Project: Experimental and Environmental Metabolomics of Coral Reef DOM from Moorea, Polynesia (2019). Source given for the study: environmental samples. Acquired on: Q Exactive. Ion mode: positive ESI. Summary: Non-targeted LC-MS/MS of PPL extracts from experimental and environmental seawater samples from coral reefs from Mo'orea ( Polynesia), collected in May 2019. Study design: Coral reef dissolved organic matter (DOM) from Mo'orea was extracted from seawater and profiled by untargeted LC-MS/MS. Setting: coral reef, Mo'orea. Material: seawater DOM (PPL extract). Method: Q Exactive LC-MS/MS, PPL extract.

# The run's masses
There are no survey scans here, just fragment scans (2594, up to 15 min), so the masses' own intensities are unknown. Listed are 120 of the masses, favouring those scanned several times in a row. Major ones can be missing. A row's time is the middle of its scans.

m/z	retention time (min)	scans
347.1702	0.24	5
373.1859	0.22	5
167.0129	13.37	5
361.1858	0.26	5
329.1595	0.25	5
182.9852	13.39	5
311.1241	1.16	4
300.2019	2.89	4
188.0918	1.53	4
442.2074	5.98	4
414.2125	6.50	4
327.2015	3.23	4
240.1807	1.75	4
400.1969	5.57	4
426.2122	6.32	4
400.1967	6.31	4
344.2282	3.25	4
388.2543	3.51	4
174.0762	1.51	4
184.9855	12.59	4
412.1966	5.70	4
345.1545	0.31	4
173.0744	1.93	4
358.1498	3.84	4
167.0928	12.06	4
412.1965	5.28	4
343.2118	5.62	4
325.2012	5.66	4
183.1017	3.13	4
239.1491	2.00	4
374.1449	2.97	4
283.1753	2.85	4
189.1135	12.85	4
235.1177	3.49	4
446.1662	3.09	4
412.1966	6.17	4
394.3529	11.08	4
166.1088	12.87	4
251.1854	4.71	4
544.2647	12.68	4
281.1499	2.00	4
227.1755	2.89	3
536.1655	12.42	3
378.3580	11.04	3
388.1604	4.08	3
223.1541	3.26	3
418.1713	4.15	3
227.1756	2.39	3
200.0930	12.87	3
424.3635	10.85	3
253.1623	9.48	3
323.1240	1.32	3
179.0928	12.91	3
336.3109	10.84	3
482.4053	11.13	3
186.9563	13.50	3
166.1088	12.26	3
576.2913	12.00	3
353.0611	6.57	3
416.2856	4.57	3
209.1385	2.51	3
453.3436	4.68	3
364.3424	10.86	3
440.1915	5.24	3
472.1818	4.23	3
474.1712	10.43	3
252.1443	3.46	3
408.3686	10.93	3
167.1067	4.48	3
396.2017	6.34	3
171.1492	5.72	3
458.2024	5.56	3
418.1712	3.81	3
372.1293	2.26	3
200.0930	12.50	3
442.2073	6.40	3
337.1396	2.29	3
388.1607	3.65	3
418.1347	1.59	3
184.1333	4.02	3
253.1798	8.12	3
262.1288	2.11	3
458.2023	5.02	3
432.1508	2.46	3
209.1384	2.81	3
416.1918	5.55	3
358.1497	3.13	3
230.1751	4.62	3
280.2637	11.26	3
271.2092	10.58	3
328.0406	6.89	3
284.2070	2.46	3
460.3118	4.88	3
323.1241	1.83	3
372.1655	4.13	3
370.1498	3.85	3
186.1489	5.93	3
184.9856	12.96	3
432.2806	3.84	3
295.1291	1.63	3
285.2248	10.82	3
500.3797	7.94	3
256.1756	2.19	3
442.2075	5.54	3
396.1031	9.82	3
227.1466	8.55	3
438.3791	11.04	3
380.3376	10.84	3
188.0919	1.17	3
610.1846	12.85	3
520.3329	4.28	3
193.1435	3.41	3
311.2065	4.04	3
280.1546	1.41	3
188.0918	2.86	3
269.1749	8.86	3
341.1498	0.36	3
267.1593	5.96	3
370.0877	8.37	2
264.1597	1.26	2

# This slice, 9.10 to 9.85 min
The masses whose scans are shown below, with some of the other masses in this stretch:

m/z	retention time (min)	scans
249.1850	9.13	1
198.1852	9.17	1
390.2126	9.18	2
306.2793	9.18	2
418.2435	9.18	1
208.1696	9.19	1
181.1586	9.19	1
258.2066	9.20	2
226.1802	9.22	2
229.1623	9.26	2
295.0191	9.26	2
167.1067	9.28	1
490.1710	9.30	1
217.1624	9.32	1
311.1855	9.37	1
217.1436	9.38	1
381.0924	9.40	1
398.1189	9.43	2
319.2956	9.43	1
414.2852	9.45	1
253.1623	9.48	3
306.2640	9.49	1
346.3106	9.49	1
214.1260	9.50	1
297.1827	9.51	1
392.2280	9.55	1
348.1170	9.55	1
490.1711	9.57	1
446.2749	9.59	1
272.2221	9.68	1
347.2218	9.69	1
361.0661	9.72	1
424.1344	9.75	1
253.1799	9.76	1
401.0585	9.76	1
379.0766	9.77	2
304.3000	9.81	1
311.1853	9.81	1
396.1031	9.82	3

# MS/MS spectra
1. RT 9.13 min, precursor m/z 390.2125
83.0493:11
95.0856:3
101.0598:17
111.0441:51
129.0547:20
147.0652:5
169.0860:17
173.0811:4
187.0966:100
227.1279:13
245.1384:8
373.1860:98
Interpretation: Composition C18H32NO8+; not identified further. Estimated probability 1.00. Class: Carboxylic acids and derivatives.
Peaks:
373.1860 C18H29O8+ (NH3 lost)
245.1384 C12H21O5+
227.1279 C12H19O4+
187.0966 C9H15O4+
173.0811 C8H13O4+
169.0860 C9H13O3+
147.0652 C6H11O4+
129.0547 C6H9O3+
111.0441 C6H7O2+
101.0598 C5H9O2+
83.0493 C5H7O+

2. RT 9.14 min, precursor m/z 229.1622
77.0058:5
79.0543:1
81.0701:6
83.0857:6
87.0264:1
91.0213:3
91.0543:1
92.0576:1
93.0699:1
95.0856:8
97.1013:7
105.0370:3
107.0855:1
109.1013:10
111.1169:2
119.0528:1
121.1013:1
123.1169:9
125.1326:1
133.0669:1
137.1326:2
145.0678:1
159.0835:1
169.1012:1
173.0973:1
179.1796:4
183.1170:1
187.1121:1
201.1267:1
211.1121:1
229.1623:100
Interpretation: C13H25OS+; most likely C13H24OS as [M+H]+. No structure assigned. Estimated probability 0.90.
Peaks:
229.1623 precursor
179.1796 C13H23+ (H2OS lost)
159.0835 C8H15OS+ (C5H10 lost)
145.0678 C7H13OS+ (C6H12 lost)
137.1326 C10H17+ (C3H8OS lost)
125.1326 C9H17+
123.1169 C9H15+
121.1013 C9H13+
119.0528 C5H11OS+
111.1169 C8H15+
109.1013 C8H13+
107.0855 C8H11+
105.0370 C4H9OS+
97.1013 C7H13+
95.0856 C7H11+
93.0699 C7H9+
91.0543 C7H7+
91.0213 C3H7OS+
87.0264 C4H7S+
83.0857 C6H11+
81.0701 C6H9+
79.0543 C6H7+
77.0058 C2H5OS+

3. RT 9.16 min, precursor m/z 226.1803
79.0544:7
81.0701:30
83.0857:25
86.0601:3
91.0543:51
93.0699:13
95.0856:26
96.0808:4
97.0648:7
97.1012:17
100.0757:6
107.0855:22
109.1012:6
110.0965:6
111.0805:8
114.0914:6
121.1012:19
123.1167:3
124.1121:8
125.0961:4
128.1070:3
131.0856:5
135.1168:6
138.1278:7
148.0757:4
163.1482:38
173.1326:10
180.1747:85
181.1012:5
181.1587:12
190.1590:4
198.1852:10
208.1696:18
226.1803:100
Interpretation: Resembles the [M+H-H2O]+ spectrum of Brassylic acid (O=C(O)CCCCCCCCCCCC(=O)O, m/z 227.1642); the precursor differs by +HN -O. (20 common, 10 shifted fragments) That gives C13H24NO2+. Most simply O replaced by NH (such as acid to amide), position undetermined. The formula is firmer than the structure.
Peaks:
226.1803 precursor
208.1696 C13H22NO+ (H2O lost)
190.1590 C13H20N+ (2 H2O lost)
181.1587 C12H21O+ (CH3NO lost)
180.1747 C12H22N+ (CH2O2 lost)
173.1326 C13H17+ (2 H2O + NH3 lost)
163.1482 C12H19+ (CH5NO2 lost)
138.1278 C9H16N+ (C4H8O2 lost)
135.1168 C10H15+ (C3H9NO2 lost)
131.0856 C10H11+
128.1070 C7H14NO+ (C6H10O lost)
125.0961 C8H13O+
124.1121 C8H14N+
123.1167 C9H15+
121.1012 C9H13+
114.0914 C6H12NO+
111.0805 C7H11O+
110.0965 C7H12N+
109.1012 C8H13+
107.0855 C8H11+
100.0757 C5H10NO+
97.1012 C7H13+
97.0648 C6H9O+
96.0808 C6H10N+
95.0856 C7H11+
93.0699 C7H9+
91.0543 C7H7+
83.0857 C6H11+
81.0701 C6H9+
79.0544 C6H7+

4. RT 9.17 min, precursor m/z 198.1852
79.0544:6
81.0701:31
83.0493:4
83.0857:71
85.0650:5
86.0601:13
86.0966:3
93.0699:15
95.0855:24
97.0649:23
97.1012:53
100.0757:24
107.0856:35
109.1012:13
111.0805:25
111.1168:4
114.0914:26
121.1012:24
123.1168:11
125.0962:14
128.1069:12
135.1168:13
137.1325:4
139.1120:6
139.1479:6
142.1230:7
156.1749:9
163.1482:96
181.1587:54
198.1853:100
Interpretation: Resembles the [M+H-H2O]+ spectrum of 3-hydroxylauric acid (CCCCCCCCCC(O)CC(=O)O, m/z 199.1693); the precursor differs by +HN -O. 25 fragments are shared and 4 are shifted. That gives C12H24NO+. Suggests O replaced by NH (such as acid to amide).
Peaks:
198.1853 precursor
181.1587 C12H21O+ (NH3 lost)
163.1482 C12H19+ (H2O + NH3 lost)
142.1230 C8H16NO+ (C4H8 lost)
139.1479 C10H19+ (C2H5NO lost)
139.1120 C9H15O+ (C3H9N lost)
137.1325 C10H17+ (C2H7NO lost)
135.1168 C10H15+
128.1069 C7H14NO+ (C5H10 lost)
125.0962 C8H13O+ (C4H11N lost)
123.1168 C9H15+ (C3H9NO lost)
121.1012 C9H13+
114.0914 C6H12NO+ (C6H12 lost)
111.1168 C8H15+ (C4H9NO lost)
111.0805 C7H11O+ (C5H13N lost)
109.1012 C8H13+ (C4H11NO lost)
107.0856 C8H11+
100.0757 C5H10NO+ (C7H14 lost)
97.1012 C7H13+
97.0649 C6H9O+
95.0855 C7H11+
93.0699 C7H9+
86.0601 C4H8NO+
85.0650 C5H9O+
83.0857 C6H11+
83.0493 C5H7O+
81.0701 C6H9+
79.0544 C6H7+

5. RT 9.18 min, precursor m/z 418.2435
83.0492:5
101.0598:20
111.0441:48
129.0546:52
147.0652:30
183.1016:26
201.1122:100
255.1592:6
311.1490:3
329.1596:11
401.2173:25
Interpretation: C20H32O8, [M+NH4]+: (AA-BD)2 cylic or an isomer (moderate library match). O1CCCCOC(=O)CCCCC(=O)OCCCCOC(=O)CCCCC1=O.
Peaks:
401.2173 C20H33O8+ (NH3 lost)
255.1592 C14H23O4+
201.1122 C10H17O4+
183.1016 C10H15O3+
147.0652 C6H11O4+
129.0546 C6H9O3+
111.0441 C6H7O2+
101.0598 C5H9O2+
83.0492 C5H7O+

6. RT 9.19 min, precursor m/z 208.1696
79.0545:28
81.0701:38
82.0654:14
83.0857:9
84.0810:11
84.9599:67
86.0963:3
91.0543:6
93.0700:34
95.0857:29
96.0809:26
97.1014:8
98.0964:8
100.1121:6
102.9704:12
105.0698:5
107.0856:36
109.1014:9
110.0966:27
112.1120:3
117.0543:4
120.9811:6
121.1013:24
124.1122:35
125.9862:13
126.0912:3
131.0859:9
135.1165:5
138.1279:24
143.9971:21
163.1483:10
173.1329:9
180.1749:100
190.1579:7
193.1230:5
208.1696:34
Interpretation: Best ion formula, uncertain: C13H22NO+. Estimated probability 0.58.
Peaks:
208.1696 precursor
180.1749 C12H22N+ (CO lost)
173.1329 C13H17+ (H2O + NH3 lost)
163.1483 C12H19+ (CH3NO lost)
138.1279 C9H16N+ (C4H6O lost)
135.1165 C10H15+ (C3H7NO lost)
131.0859 C10H11+
124.1122 C8H14N+ (C5H8O lost)
121.1013 C9H13+ (C4H9NO lost)
110.0966 C7H12N+ (C6H10O lost)
109.1014 C8H13+ (C5H9NO lost)
107.0856 C8H11+
105.0698 C8H9+
100.1121 C6H14N+
98.0964 C6H12N+
97.1014 C7H13+
96.0809 C6H10N+
95.0857 C7H11+
93.0700 C7H9+
91.0543 C7H7+
84.0810 C5H10N+
83.0857 C6H11+
82.0654 C5H8N+
81.0701 C6H9+
79.0545 C6H7+

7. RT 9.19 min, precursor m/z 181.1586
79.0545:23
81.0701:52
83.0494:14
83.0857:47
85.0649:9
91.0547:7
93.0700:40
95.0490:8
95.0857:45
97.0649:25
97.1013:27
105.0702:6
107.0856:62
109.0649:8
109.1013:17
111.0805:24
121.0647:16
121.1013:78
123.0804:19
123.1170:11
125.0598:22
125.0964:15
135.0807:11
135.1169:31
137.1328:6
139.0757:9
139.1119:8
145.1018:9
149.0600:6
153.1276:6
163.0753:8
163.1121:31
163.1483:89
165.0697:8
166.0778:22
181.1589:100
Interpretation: Composition C12H21O+; not identified further. Estimated probability 1.00.
Peaks:
181.1589 precursor
163.1483 C12H19+ (H2O lost)
153.1276 C10H17O+ (C2H4 lost)
139.1119 C9H15O+ (C3H6 lost)
137.1328 C10H17+ (C2H4O lost)
135.1169 C10H15+ (C2H6O lost)
125.0964 C8H13O+ (C4H8 lost)
123.1170 C9H15+ (C3H6O lost)
123.0804 C8H11O+ (C4H10 lost)
121.1013 C9H13+ (C3H8O lost)
111.0805 C7H11O+ (C5H10 lost)
109.1013 C8H13+ (C4H8O lost)
109.0649 C7H9O+ (C5H12 lost)
107.0856 C8H11+ (C4H10O lost)
97.1013 C7H13+ (C5H8O lost)
97.0649 C6H9O+ (C6H12 lost)
95.0857 C7H11+ (C5H10O lost)
95.0490 C6H7O+ (C6H14 lost)
93.0700 C7H9+ (C5H12O lost)
91.0547 C7H7+
85.0649 C5H9O+ (C7H12 lost)
83.0857 C6H11+ (C6H10O lost)
83.0494 C5H7O+ (C7H14 lost)
81.0701 C6H9+
79.0545 C6H7+

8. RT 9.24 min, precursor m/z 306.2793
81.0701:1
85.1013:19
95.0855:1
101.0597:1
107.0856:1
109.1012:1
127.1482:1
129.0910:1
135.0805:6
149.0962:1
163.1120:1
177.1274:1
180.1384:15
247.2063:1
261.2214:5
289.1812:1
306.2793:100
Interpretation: C20H36NO+; most likely C20H35NO as [M+H]+. No structure assigned. Estimated probability 0.80. Class: Benzene and substituted derivatives.
Peaks:
306.2793 precursor
261.2214 C18H29O+ (C2H7N lost)
180.1384 C11H18NO+
177.1274 C12H17O+
163.1120 C11H15O+
135.0805 C9H11O+
127.1482 C9H19+
109.1012 C8H13+
107.0856 C8H11+
95.0855 C7H11+
85.1013 C6H13+
81.0701 C6H9+

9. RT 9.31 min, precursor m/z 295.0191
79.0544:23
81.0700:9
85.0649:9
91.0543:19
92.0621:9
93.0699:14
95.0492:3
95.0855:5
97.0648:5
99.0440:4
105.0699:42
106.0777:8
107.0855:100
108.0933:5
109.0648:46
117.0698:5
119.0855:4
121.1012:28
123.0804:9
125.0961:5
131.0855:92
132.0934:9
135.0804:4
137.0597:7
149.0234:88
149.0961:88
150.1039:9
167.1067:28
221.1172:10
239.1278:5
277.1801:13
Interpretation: Candidate ion formulas, none certain: C14H12ClO3S+, score 0.13. Fragments with one fitting formula: 93.0699 C7H9+, 91.0543 C7H7+, 85.0649 C5H9O+, 81.0700 C6H9+, 79.0544 C6H7+.

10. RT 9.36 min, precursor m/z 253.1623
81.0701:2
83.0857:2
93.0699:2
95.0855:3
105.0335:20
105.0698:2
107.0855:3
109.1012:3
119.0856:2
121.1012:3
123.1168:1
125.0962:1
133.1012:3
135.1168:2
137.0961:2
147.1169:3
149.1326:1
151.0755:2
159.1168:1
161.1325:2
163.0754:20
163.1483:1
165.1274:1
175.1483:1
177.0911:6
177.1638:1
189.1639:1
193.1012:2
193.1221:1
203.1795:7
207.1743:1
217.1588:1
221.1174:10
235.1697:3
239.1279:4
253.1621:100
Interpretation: Fragments with one fitting formula: 163.1483 C12H19+, 161.1325 C12H17+, 149.1326 C11H17+, 147.1169 C11H15+, 137.0961 C9H13O+, 135.1168 C10H15+, 133.1012 C10H13+, 125.0962 C8H13O+, 123.1168 C9H15+, 121.1012 C9H13+, 119.0856 C9H11+, 109.1012 C8H13+, 107.0855 C8H11+, 105.0698 C8H9+, 95.0855 C7H11+, 93.0699 C7H9+, 83.0857 C6H11+, 81.0701 C6H9+.

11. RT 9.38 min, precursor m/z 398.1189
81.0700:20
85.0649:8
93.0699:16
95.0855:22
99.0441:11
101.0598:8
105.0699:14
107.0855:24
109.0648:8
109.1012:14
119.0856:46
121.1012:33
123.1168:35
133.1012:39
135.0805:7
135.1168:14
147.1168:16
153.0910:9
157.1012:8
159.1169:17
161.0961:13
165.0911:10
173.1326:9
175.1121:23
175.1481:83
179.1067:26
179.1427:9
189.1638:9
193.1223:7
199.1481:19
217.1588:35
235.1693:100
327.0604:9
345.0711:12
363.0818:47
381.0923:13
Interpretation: Candidate ion formulas, none certain: C12H26NNaO10P+, score 0.09. Precursor loses NH3 to 381.0923, H2O + NH3 to 363.0818. Fragments with one fitting formula: 173.1326 C13H17+, 165.0911 C10H13O2+, 159.1169 C12H15+, 157.1012 C12H13+, 153.0910 C9H13O2+, 147.1168 C11H15+, 135.1168 C10H15+, 135.0805 C9H11O+, 133.1012 C10H13+, 123.1168 C9H15+, 121.1012 C9H13+, 119.0856 C9H11+, 109.1012 C8H13+, 109.0648 C7H9O+, 107.0855 C8H11+, 105.0699 C8H9+, 101.0598 C5H9O2+, 99.0441 C5H7O2+, 95.0855 C7H11+, 93.0699 C7H9+, 85.0649 C5H9O+, 81.0700 C6H9+.

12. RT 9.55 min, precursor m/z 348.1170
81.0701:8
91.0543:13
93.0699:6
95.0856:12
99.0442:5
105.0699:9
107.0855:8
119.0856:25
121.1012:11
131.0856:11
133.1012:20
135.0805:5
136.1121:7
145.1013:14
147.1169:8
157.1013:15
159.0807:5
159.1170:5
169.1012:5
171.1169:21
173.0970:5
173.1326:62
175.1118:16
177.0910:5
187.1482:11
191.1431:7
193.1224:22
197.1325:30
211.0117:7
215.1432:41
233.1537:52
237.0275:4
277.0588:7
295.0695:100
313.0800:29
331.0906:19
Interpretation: C15H27BrNO3+; most likely C15H23BrO3 as [M+NH4]+. No structure assigned. Estimated probability 0.94.
Peaks:
331.0906 C15H24BrO3+ (NH3 lost)
313.0800 C15H22BrO2+ (H2O + NH3 lost)
295.0695 C15H20BrO+ (2 H2O + NH3 lost)
277.0588 C15H18Br+
237.0275 C12H14Br+
193.1224 C12H17O2+
191.1431 C13H19O+
187.1482 C14H19+
177.0910 C11H13O2+
175.1118 C12H15O+
173.1326 C13H17+
173.0970 C12H13O+
171.1169 C13H15+
169.1012 C13H13+
159.1170 C12H15+
159.0807 C11H11O+
157.1013 C12H13+
147.1169 C11H15+
145.1013 C11H13+
135.0805 C9H11O+
133.1012 C10H13+
131.0856 C10H11+
121.1012 C9H13+
119.0856 C9H11+
107.0855 C8H11+
105.0699 C8H9+
99.0442 C5H7O2+
95.0856 C7H11+
93.0699 C7H9+
91.0543 C7H7+
81.0701 C6H9+

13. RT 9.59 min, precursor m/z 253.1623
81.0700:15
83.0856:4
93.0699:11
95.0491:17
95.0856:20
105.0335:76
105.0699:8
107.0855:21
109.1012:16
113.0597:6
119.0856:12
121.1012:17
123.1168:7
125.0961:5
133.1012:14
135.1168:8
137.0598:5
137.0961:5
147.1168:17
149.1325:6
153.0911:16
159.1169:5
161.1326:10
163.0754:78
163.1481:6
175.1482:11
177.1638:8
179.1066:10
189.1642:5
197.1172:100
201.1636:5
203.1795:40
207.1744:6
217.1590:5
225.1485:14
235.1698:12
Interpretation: Fragments with one fitting formula: 163.1481 C12H19+, 161.1326 C12H17+, 149.1325 C11H17+, 147.1168 C11H15+, 137.0961 C9H13O+, 135.1168 C10H15+, 133.1012 C10H13+, 123.1168 C9H15+, 121.1012 C9H13+, 119.0856 C9H11+, 109.1012 C8H13+, 107.0855 C8H11+, 105.0699 C8H9+, 95.0856 C7H11+, 95.0491 C6H7O+, 93.0699 C7H9+, 81.0700 C6H9+.

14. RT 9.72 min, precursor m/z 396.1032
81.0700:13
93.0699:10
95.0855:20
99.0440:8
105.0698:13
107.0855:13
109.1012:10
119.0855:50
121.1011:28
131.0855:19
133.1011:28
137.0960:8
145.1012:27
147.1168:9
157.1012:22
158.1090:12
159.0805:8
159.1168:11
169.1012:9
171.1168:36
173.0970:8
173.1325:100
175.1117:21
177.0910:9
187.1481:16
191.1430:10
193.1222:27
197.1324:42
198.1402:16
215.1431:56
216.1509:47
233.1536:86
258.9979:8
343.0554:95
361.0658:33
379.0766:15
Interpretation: Candidate ion formulas, none certain: C19H23ClNO4S+, score 0.08. Precursor loses NH3 to 379.0766, H2O + NH3 to 361.0658. Fragments with one fitting formula: 173.1325 C13H17+, 171.1168 C13H15+, 169.1012 C13H13+, 159.1168 C12H15+, 157.1012 C12H13+, 147.1168 C11H15+, 145.1012 C11H13+, 137.0960 C9H13O+, 133.1011 C10H13+, 131.0855 C10H11+, 121.1011 C9H13+, 119.0855 C9H11+, 109.1012 C8H13+, 107.0855 C8H11+, 105.0698 C8H9+, 99.0440 C5H7O2+, 95.0855 C7H11+, 93.0699 C7H9+, 81.0700 C6H9+.

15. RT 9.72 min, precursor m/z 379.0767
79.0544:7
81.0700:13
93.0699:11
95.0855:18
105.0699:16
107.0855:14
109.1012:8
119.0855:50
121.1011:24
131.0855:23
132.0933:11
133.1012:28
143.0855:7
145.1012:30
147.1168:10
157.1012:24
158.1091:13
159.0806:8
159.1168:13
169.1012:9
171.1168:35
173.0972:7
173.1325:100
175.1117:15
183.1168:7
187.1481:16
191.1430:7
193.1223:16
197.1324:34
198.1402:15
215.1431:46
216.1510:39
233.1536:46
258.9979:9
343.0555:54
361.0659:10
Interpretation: Candidate ion formulas, none certain: C16H20BrN4O2+, score 0.78; C19H20ClO4S+, score 0.13. Top candidate: [M+H]+ of C16H19BrN4O2. Under C16H20BrN4O2+: assigned ions: 361.0659 C16H18BrN4O+, 343.0555 C16H16BrN4+, 193.1223 C12H17O2+, 191.1430 C13H19O+, 187.1481 C14H19+, 183.1168 C14H15+, 175.1117 C12H15O+, 173.1325 C13H17+, 171.1168 C13H15+, 169.1012 C13H13+, 159.1168 C12H15+, 159.0806 C11H11O+, 157.1012 C12H13+, 147.1168 C11H15+, 145.1012 C11H13+, 143.0855 C11H11+, 133.1012 C10H13+, 131.0855 C10H11+, 121.1011 C9H13+, 119.0855 C9H11+, 109.1012 C8H13+, 107.0855 C8H11+, 105.0699 C8H9+, 95.0855 C7H11+, 93.0699 C7H9+, 81.0700 C6H9+, 79.0544 C6H7+. Precursor loses 2 H2O to 343.0555.

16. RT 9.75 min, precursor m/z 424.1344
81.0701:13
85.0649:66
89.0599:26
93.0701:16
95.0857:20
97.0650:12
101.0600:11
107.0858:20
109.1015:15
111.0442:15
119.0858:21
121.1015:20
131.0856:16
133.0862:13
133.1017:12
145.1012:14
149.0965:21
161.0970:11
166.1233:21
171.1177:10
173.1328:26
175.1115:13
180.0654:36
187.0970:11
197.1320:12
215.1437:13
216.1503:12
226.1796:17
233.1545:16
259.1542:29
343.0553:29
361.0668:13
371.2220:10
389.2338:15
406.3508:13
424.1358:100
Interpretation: Candidate ion formulas, none certain: C14H28NNaO10P+, score 0.21. Fragments with one fitting formula: 173.1328 C13H17+, 166.1233 C10H16NO+, 149.0965 C10H13O+, 145.1012 C11H13+, 133.1017 C10H13+, 133.0862 C6H13O3+, 131.0856 C10H11+, 121.1015 C9H13+, 119.0858 C9H11+, 111.0442 C6H7O2+, 109.1015 C8H13+, 107.0858 C8H11+, 101.0600 C5H9O2+, 97.0650 C6H9O+, 95.0857 C7H11+, 93.0701 C7H9+, 89.0599 C4H9O2+, 85.0649 C5H9O+, 81.0701 C6H9+.

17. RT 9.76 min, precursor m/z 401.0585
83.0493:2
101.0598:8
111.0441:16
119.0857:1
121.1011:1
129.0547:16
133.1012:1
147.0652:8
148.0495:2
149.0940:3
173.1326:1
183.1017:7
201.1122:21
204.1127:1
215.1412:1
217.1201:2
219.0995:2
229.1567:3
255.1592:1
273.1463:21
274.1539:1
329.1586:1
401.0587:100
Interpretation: Fragments with one fitting formula: 147.0652 C6H11O4+, 133.1012 C10H13+, 129.0547 C6H9O3+, 111.0441 C6H7O2+, 101.0598 C5H9O2+, 83.0493 C5H7O+.

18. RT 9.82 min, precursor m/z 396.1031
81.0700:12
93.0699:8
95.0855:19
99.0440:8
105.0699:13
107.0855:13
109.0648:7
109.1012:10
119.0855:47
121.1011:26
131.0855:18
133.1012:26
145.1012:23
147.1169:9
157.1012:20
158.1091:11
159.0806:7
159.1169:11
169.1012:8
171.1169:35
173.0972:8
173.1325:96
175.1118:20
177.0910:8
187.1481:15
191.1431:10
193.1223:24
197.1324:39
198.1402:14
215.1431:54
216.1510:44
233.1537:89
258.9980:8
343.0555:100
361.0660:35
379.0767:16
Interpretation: Precursor loses NH3 to 379.0767, H2O + NH3 to 361.0660. Fragments with one fitting formula: 173.1325 C13H17+, 171.1169 C13H15+, 169.1012 C13H13+, 159.1169 C12H15+, 157.1012 C12H13+, 147.1169 C11H15+, 145.1012 C11H13+, 133.1012 C10H13+, 131.0855 C10H11+, 121.1011 C9H13+, 119.0855 C9H11+, 109.1012 C8H13+, 109.0648 C7H9O+, 107.0855 C8H11+, 105.0699 C8H9+, 99.0440 C5H7O2+, 95.0855 C7H11+, 93.0699 C7H9+, 81.0700 C6H9+.

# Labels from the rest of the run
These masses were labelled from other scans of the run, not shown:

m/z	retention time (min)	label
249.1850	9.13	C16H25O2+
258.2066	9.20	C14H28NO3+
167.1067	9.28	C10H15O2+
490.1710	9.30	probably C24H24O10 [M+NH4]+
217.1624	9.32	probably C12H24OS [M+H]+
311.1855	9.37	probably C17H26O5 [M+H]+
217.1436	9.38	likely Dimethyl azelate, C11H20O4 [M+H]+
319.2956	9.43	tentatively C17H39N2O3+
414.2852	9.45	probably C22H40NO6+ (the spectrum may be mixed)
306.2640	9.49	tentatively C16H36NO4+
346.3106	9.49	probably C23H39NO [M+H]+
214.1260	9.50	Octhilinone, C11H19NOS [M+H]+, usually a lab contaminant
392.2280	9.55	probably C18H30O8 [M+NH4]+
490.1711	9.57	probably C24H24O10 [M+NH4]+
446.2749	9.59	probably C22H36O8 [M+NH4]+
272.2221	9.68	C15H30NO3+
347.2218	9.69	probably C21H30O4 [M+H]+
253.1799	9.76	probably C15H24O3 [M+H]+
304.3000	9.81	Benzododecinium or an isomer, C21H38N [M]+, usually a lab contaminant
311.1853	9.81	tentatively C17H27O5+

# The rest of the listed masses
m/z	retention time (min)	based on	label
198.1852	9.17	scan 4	C12H24NO+
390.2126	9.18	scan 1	C18H32NO8+
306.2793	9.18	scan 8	probably C20H35NO [M+H]+
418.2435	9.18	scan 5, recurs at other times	tentatively (AA-BD)2 cylic or an isomer, C20H32O8 [M+NH4]+, usually a lab contaminant (perhaps background, or a peak's tail)
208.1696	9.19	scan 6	tentatively C13H22NO+
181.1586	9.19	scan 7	C12H21O+
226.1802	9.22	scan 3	C13H24NO2+
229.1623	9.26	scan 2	probably C13H24OS [M+H]+
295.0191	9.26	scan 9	unknown
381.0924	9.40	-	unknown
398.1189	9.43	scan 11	unknown
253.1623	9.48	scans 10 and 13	unknown
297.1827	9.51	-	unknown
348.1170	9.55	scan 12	probably C15H23BrO3 [M+NH4]+
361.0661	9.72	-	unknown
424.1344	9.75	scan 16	unknown
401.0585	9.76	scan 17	unknown
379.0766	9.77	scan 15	unknown
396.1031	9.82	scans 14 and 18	unknown